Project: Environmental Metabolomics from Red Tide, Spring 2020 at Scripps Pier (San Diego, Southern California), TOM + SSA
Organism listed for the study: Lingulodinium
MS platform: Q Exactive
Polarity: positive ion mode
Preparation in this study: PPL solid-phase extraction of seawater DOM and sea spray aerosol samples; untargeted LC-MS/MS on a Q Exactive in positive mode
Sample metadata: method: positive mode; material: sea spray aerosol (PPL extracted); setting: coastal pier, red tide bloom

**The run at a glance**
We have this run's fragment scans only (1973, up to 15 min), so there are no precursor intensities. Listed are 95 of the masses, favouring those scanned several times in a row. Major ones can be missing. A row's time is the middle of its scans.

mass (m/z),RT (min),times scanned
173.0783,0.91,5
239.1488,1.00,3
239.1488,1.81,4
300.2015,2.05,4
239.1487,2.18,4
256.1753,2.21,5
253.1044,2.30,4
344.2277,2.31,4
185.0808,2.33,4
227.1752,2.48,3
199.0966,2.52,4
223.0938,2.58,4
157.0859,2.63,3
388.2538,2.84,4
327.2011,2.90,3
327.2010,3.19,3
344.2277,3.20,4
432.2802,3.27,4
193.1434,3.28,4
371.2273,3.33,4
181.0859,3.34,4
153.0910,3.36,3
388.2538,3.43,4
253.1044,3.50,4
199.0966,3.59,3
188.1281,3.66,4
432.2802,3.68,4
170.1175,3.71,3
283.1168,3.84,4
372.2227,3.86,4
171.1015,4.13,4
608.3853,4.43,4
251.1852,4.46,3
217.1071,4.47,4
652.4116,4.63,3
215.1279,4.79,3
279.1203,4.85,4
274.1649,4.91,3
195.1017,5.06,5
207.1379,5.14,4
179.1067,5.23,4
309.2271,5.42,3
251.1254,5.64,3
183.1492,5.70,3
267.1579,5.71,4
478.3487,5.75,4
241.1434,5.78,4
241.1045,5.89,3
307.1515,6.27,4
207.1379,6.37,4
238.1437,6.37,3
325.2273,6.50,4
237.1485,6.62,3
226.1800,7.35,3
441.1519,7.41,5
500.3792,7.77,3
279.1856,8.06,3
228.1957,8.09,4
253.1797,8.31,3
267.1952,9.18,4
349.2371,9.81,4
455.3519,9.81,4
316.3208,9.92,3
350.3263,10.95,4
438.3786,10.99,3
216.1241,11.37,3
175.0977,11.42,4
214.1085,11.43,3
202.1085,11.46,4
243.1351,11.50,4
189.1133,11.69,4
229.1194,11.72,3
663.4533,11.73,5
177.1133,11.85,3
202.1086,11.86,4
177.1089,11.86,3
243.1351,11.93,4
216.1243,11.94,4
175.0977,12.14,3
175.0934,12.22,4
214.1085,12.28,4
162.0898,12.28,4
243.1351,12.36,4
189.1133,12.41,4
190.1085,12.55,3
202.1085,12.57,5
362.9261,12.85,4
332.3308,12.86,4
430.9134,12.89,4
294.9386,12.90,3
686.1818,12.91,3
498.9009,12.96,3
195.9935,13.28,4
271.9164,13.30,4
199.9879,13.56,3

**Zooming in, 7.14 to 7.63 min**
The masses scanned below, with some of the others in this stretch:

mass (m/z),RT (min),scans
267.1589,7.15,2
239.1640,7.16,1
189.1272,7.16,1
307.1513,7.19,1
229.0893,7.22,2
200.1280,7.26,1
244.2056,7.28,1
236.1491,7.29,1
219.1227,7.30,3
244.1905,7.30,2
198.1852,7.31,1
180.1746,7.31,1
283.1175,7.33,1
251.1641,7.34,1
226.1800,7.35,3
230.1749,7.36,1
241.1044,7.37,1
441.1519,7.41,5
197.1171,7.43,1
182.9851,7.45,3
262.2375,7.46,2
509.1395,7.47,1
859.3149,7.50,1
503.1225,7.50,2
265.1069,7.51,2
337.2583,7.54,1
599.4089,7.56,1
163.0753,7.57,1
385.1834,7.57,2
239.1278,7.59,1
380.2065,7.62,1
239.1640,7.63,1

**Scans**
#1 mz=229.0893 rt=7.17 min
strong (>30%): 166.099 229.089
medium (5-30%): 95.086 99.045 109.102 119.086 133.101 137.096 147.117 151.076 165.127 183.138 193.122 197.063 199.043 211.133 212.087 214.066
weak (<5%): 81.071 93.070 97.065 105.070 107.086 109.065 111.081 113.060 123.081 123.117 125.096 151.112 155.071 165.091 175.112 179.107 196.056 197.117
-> C11H17O3S+; most likely C11H16O3S as [M+H]+. No structure assigned. Class: Benzene and substituted derivatives.
Peak formulas, by exact mass: 81.071: C6H9+ | 93.070: C7H9+ | 95.086: C7H11+ | 97.065: C6H9O+ | 99.045: C5H7O2+ | 105.070: C8H9+ | 107.086: C8H11+ | 109.065: C7H9O+ | 109.102: C8H13+ | 111.081: C7H11O+ | 113.060: C6H9O2+ | 119.086: C9H11+ | 123.081: C8H11O+ | 123.117: C9H15+ | 125.096: C8H13O+ | 133.101: C10H13+ | 137.096: C9H13O+ | 147.117: C11H15+ | 151.076: C9H11O2+ | 151.112: C10H15O+ | 155.071: C8H11O3+ | 165.091: C10H13O2+ | 165.127: C11H17O+ | 166.099: C10H14O2+• | 179.107: C11H15O2+ | 197.063: C10H13O2S+ | 197.117: C11H17O3+ | 199.043: C9H11O3S+ | 212.087: C11H16O2S+• | 214.066: C10H14O3S+• | 229.089: precursor

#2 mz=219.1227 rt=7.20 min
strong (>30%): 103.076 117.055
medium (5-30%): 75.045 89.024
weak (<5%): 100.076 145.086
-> C10H19O5+; most likely C10H18O5 as [M+H]+. No structure assigned.
Peak formulas, by exact mass: 75.045: C3H7O2+ | 89.024: C3H5O3+ | 103.076: C5H11O2+ | 117.055: C5H9O3+
Structure candidates for C10H18O5 [M+H]+, most likely first: diethyl 2-ethoxy-2-methylpropanedioate, CCOC(=O)C(C)(OCC)C(=O)OCC, p=8% | ethyl 4,4-diethoxy-2-oxobutanoate, CCOC(=O)C(=O)CC(OCC)OCC, p=7% | ethyl 4,4-diethoxy-3-oxobutanoate, CCOC(=O)CC(=O)C(OCC)OCC, p=4% | none of these, p=81%

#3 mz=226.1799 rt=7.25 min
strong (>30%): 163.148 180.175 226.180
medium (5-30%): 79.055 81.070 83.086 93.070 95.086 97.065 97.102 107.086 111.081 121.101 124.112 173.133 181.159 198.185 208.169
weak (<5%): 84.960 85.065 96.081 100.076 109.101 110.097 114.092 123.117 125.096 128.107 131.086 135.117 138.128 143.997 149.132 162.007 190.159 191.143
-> Ion formula C13H24NO2+; adduct and structure open.
Peak formulas, by exact mass: 79.055: C6H7+ | 81.070: C6H9+ | 83.086: C6H11+ | 93.070: C7H9+ | 95.086: C7H11+ | 96.081: C6H10N+ | 97.065: C6H9O+ | 97.102: C7H13+ | 100.076: C5H10NO+ | 107.086: C8H11+ | 109.101: C8H13+ | 110.097: C7H12N+ | 111.081: C7H11O+ | 114.092: C6H12NO+ | 121.101: C9H13+ | 124.112: C8H14N+ | 125.096: C8H13O+ | 131.086: C10H11+ | 135.117: C10H15+ | 138.128: C9H16N+ | 163.148: C12H19+ | 173.133: C13H17+ | 180.175: C12H22N+ | 181.159: C12H21O+ | 198.185: C12H24NO+ | 208.169: C13H22NO+ | 226.180: precursor
Structure candidates, most likely first: 13-amino-13-oxotridecanoic acid, NC(=O)CCCCCCCCCCCC(=O)O as [M+H-H2O]+ (in silico), p=9% | azacyclotetradecane-2,14-dione, O=C1CCCCCCCCCCCC(=O)N1 as [M+H]+, p=3% | 12-(methylamino)-12-oxododecanoic acid, CNC(=O)CCCCCCCCCCC(=O)O as [M+H-H2O]+, p=3% | none of these, p=85%

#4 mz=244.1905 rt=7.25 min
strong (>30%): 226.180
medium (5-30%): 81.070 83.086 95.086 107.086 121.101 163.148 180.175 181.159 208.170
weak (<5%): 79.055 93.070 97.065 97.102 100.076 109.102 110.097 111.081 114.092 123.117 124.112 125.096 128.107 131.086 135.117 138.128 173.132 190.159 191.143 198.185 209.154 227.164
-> C13H26NO3+; most likely C13H25NO3 as [M+H]+. No structure assigned. Class: Fatty Acyls.
Peak formulas, by exact mass: 81.070: C6H9+ | 83.086: C6H11+ | 95.086: C7H11+ | 97.102: C7H13+ | 107.086: C8H11+ | 121.101: C9H13+ | 163.148: C12H19+ | 173.132: C13H17+ | 180.175: C12H22N+ | 181.159: C12H21O+ | 198.185: C12H24NO+ | 208.170: C13H22NO+ | 226.180: C13H24NO2+
Structure candidates for C13H25NO3 [M+H]+, most likely first: 13-amino-13-oxotridecanoic acid, NC(=O)CCCCCCCCCCCC(=O)O (in silico), p=21% | none of these, p=79%

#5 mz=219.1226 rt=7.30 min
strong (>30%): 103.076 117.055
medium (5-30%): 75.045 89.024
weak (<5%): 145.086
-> C10H19O5+; most likely C10H18O5 as [M+H]+. No structure assigned.
Peak formulas, by exact mass: 75.045: C3H7O2+ | 89.024: C3H5O3+ | 103.076: C5H11O2+ | 117.055: C5H9O3+
Structure candidates for C10H18O5 [M+H]+, most likely first: diethyl 2-ethoxy-2-methylpropanedioate, CCOC(=O)C(C)(OCC)C(=O)OCC, p=8% | ethyl 4,4-diethoxy-2-oxobutanoate, CCOC(=O)C(=O)CC(OCC)OCC, p=7% | ethyl 4,4-diethoxy-3-oxobutanoate, CCOC(=O)CC(=O)C(OCC)OCC, p=4% | none of these, p=81%

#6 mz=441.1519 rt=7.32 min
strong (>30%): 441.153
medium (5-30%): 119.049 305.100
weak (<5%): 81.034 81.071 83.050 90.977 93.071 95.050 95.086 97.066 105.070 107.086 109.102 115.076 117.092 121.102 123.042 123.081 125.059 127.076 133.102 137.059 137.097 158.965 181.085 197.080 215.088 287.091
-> C22H26NaO8+; most likely C22H26O8 as [M+Na]+. No structure assigned.
Peak formulas, by exact mass: 81.034: C5H5O+ | 81.071: C6H9+ | 83.050: C5H7O+ | 93.071: C7H9+ | 95.050: C6H7O+ | 95.086: C7H11+ | 97.066: C6H9O+ | 105.070: C8H9+ | 107.086: C8H11+ | 109.102: C8H13+ | 115.076: C6H11O2+ | 117.092: C6H13O2+ | 119.049: C8H7O+ | 121.102: C9H13+ | 123.042: C5H8NaO2+ | 123.081: C8H11O+ | 125.059: C7H9O2+ | 127.076: C7H11O2+ | 133.102: C10H13+ | 137.059: C6H10NaO2+ | 137.097: C9H13O+ | 197.080: C8H14NaO4+ | 287.091: C14H16NaO5+ | 441.153: precursor

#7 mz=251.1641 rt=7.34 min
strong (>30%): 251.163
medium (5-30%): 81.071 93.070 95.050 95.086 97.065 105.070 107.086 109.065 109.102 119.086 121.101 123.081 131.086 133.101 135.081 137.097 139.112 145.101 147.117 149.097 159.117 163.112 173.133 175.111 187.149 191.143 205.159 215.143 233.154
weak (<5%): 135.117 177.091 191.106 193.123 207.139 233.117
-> Tentative: 3a-hydroxy-3,5a,9-trimethyl-2H,3H,3aH,4H,5H,5aH,6H,7H,8H,9bH-naphtho[1,2-b]furan-2-one (C15H22O3, [M+H]+), CC1=C2C3OC(=O)C(C)C3(O)CCC2(C)CCC1, or a close isomer.
Peak formulas, by exact mass: 81.071: C6H9+ | 93.070: C7H9+ | 95.050: C6H7O+ | 95.086: C7H11+ | 105.070: C8H9+ | 107.086: C8H11+ | 109.065: C7H9O+ | 109.102: C8H13+ | 119.086: C9H11+ | 121.101: C9H13+ | 123.081: C8H11O+ | 131.086: C10H11+ | 133.101: C10H13+ | 135.081: C9H11O+ | 135.117: C10H15+ | 137.097: C9H13O+ | 145.101: C11H13+ | 147.117: C11H15+ | 149.097: C10H13O+ | 159.117: C12H15+ | 163.112: C11H15O+ | 187.149: C14H19+ | 205.159: C14H21O+ | 215.143: C15H19O+ | 233.154: C15H21O2+ | 251.163: precursor

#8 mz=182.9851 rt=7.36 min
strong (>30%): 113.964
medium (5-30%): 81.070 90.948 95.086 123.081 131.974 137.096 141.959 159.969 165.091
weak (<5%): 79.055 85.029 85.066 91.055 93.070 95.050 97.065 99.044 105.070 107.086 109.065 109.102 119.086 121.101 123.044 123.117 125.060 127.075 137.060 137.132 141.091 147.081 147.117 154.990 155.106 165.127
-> Likely inorganic or metal-containing ion. This scan alone may not settle the call.

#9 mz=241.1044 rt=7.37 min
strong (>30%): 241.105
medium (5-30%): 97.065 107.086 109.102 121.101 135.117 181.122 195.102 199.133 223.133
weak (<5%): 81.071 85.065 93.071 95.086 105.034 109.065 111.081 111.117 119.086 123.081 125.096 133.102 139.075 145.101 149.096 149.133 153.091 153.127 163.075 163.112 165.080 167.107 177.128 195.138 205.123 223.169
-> Elutes with scan 2, and the two masses fit one molecule, C10H18O5, as [M+H]+ there and [M+Na]+ here. So this ion is probably C10H18NaO5+.
Peak formulas, by exact mass: 81.071: C6H9+ | 85.065: C5H9O+ | 93.071: C7H9+ | 95.086: C7H11+ | 97.065: C6H9O+ | 105.034: C7H5O+ | 107.086: C8H11+ | 109.065: C7H9O+ | 109.102: C8H13+ | 111.081: C7H11O+ | 111.117: C8H15+ | 119.086: C9H11+ | 121.101: C9H13+ | 123.081: C8H11O+ | 125.096: C8H13O+ | 139.075: C8H11O2+ | 149.096: C10H13O+ | 153.091: C9H13O2+ | 167.107: C10H15O2+ | 241.105: precursor

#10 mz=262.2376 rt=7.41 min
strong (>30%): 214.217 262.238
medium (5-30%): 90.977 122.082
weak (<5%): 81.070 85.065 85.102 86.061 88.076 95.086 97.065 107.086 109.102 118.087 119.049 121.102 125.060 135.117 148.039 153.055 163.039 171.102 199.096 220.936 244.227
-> Ion formula probably C14H32NO3+.
Peak formulas, by exact mass: 85.065: C5H9O+ | 88.076: C4H10NO+ | 109.102: C8H13+ | 118.087: C5H12NO2+ | 122.082: C4H12NO3+ | 214.217: C13H28NO+ | 262.238: precursor
Structure candidates for C14H32NO3 [M]+, most likely first: CCCCCCCCCC[N+](O)(CCO)CCO (in silico), p=14% | none of these, p=86%

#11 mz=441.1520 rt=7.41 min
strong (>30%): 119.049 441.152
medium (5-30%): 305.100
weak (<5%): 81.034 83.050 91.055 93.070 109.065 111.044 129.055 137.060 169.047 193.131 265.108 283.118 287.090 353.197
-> C22H26NaO8+; most likely C22H26O8 as [M+Na]+. No structure assigned. Class: Benzene and substituted derivatives.
Peak formulas, by exact mass: 119.049: C8H7O+ | 441.152: precursor

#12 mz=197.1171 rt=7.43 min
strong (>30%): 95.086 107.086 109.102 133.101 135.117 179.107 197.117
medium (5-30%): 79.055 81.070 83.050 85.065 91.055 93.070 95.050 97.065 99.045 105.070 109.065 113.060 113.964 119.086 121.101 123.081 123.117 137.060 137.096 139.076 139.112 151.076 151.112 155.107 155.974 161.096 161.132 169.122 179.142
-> Level 3: C11H16O3 | [M+H]+ | Loliolide or isomer | CC1(C)CC(O)CC2(C)OC(=O)C=C12.
Peak formulas, by exact mass: 79.055: C6H7+ | 81.070: C6H9+ | 83.050: C5H7O+ | 91.055: C7H7+ | 93.070: C7H9+ | 95.050: C6H7O+ | 95.086: C7H11+ | 99.045: C5H7O2+ | 105.070: C8H9+ | 107.086: C8H11+ | 109.065: C7H9O+ | 109.102: C8H13+ | 113.060: C6H9O2+ | 119.086: C9H11+ | 123.081: C8H11O+ | 123.117: C9H15+ | 133.101: C10H13+ | 135.117: C10H15+ | 137.060: C8H9O2+ | 137.096: C9H13O+ | 151.076: C9H11O2+ | 151.112: C10H15O+ | 161.096: C11H13O+ | 179.107: C11H15O2+ | 197.117: precursor

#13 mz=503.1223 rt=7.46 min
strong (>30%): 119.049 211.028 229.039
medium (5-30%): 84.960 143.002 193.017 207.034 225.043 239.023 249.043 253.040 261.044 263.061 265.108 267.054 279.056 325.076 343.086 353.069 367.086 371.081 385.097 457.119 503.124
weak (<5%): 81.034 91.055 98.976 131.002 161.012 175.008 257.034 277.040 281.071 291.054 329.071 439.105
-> Losses from the precursor: C5H8O4 to 371.081. Ranked ion formulas (unconfirmed): C22H23N4O8S+ 0.18. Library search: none.

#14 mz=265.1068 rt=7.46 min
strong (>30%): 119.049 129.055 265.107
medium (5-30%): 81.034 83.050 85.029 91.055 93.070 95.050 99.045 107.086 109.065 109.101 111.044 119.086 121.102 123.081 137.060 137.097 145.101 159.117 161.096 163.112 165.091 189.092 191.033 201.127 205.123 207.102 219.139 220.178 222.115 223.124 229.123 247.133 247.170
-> Ion formula C14H17O5+; adduct and structure open.
Peak formulas, by exact mass: 81.034: C5H5O+ | 83.050: C5H7O+ | 85.029: C4H5O2+ | 91.055: C7H7+ | 93.070: C7H9+ | 95.050: C6H7O+ | 99.045: C5H7O2+ | 107.086: C8H11+ | 109.065: C7H9O+ | 109.101: C8H13+ | 111.044: C6H7O2+ | 119.049: C8H7O+ | 119.086: C9H11+ | 121.102: C9H13+ | 123.081: C8H11O+ | 129.055: C6H9O3+ | 137.060: C8H9O2+ | 137.097: C9H13O+ | 145.101: C11H13+ | 159.117: C12H15+ | 161.096: C11H13O+ | 163.112: C11H15O+ | 165.091: C10H13O2+ | 189.092: C12H13O2+ | 207.102: C12H15O3+ | 265.107: precursor
Structure candidates, most likely first: Cc1ccc(C(=O)OC2COC3C(O)COC23)cc1 as [M+H]+, p=12% | Cc1ccc(C(=O)OCC(O)C(O)C(O)C(O)CO)cc1 as [M+H-2H2O]+, p=4% | none of these, p=84%

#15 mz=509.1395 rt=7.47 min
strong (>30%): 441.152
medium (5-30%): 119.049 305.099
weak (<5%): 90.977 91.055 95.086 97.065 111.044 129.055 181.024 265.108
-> Ranked ion formulas (unconfirmed): C22H25N2O12+ 0.76. Assuming C22H25N2O12+: fragment formulas: 305.099 C11H17N2O8+, 119.049 C8H7O+. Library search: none.

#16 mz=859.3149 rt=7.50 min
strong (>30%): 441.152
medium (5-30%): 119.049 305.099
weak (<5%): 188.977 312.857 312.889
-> Ion formula probably C44H52NaO16+. This ion alone may not settle the call.

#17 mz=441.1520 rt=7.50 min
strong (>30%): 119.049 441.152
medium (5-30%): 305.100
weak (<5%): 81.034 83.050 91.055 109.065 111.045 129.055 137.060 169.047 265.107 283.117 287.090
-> C22H26NaO8+; most likely C22H26O8 as [M+Na]+. No structure assigned. Class: Benzene and substituted derivatives.
Peak formulas, by exact mass: 119.049: C8H7O+ | 441.152: precursor

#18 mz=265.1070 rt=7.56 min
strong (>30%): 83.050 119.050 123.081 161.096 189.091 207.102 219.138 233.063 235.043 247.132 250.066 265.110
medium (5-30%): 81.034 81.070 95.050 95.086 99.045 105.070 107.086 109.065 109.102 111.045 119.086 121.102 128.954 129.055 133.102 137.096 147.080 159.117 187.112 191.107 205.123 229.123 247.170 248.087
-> Ion formula probably C14H17O5+.
Peak formulas, by exact mass: 81.034: C5H5O+ | 81.070: C6H9+ | 83.050: C5H7O+ | 95.050: C6H7O+ | 95.086: C7H11+ | 99.045: C5H7O2+ | 105.070: C8H9+ | 107.086: C8H11+ | 109.065: C7H9O+ | 109.102: C8H13+ | 111.045: C6H7O2+ | 119.050: C8H7O+ | 119.086: C9H11+ | 121.102: C9H13+ | 123.081: C8H11O+ | 129.055: C6H9O3+ | 133.102: C10H13+ | 137.096: C9H13O+ | 147.080: C10H11O+ | 159.117: C12H15+ | 161.096: C11H13O+ | 187.112: C13H15O+ | 189.091: C12H13O2+ | 191.107: C12H15O2+ | 207.102: C12H15O3+ | 265.110: precursor

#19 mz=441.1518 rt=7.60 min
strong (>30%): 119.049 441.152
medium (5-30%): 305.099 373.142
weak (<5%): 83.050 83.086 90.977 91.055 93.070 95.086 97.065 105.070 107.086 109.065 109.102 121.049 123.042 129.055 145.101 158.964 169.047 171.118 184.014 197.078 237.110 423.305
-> C22H26NaO8+; most likely C22H26O8 as [M+Na]+. No structure assigned. Class: Benzene and substituted derivatives.
Peak formulas, by exact mass: 83.086: C6H11+ | 95.086: C7H11+ | 107.086: C8H11+ | 109.102: C8H13+ | 119.049: C8H7O+ | 197.078: C8H14NaO4+ | 441.152: precursor

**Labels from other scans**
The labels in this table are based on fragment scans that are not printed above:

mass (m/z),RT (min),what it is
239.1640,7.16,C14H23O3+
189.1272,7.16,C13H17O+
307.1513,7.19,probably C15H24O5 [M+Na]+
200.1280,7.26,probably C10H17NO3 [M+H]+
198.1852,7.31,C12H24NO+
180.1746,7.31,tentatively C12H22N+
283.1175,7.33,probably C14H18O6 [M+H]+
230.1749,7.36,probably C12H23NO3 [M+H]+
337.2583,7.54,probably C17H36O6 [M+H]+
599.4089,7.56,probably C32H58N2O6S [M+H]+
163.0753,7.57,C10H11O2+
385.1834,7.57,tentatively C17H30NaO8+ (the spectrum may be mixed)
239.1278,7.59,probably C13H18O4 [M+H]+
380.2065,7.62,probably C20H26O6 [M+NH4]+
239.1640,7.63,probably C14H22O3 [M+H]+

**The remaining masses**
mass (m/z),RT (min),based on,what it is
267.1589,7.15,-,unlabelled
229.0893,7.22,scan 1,probably C11H16O3S [M+H]+
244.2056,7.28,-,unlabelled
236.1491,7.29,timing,probably [M+NH4]+ of the molecule that gives 219.1227 (C10H18O5)
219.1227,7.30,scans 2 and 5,probably C10H18O5 [M+H]+
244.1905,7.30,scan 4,probably C13H25NO3 [M+H]+
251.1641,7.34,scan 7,"tentatively 3a-hydroxy-3,5a,9-trimethyl-2H,3H,3aH,4H,5H,5aH,6H,7H,8H,9bH-naphtho[1,2-b]furan-2-one or an isomer, C15H22O3 [M+H]+"
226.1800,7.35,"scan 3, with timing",probably [M+H-H2O]+ of the molecule that gives 244.1905 (C13H25NO3)
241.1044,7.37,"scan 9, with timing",probably [M+Na]+ of the molecule that gives 219.1227 (C10H18O5)
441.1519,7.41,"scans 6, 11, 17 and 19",probably C22H26O8 [M+Na]+
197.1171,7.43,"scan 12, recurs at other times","tentatively Loliolide or an isomer, C11H16O3 [M+H]+ (perhaps background, or a peak's tail)"
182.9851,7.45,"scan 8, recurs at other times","probably an inorganic or metal-containing ion (perhaps background, or a peak's tail)"
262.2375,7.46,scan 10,tentatively C14H32NO3+
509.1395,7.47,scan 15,unlabelled
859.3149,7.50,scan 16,tentatively C44H52NaO16+
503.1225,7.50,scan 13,unlabelled
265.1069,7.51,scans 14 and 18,C14H17O5+

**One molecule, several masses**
- At 7.30 min, 3 masses probably come from one molecule, C10H18O5: 219.1227 [M+H]+, 241.1044 [M+Na]+ and 236.1491 [M+NH4]+.
- At 7.30 min, 2 masses probably come from one molecule, C13H25NO3: 244.1905 [M+H]+ and 226.1800 [M+H-H2O]+.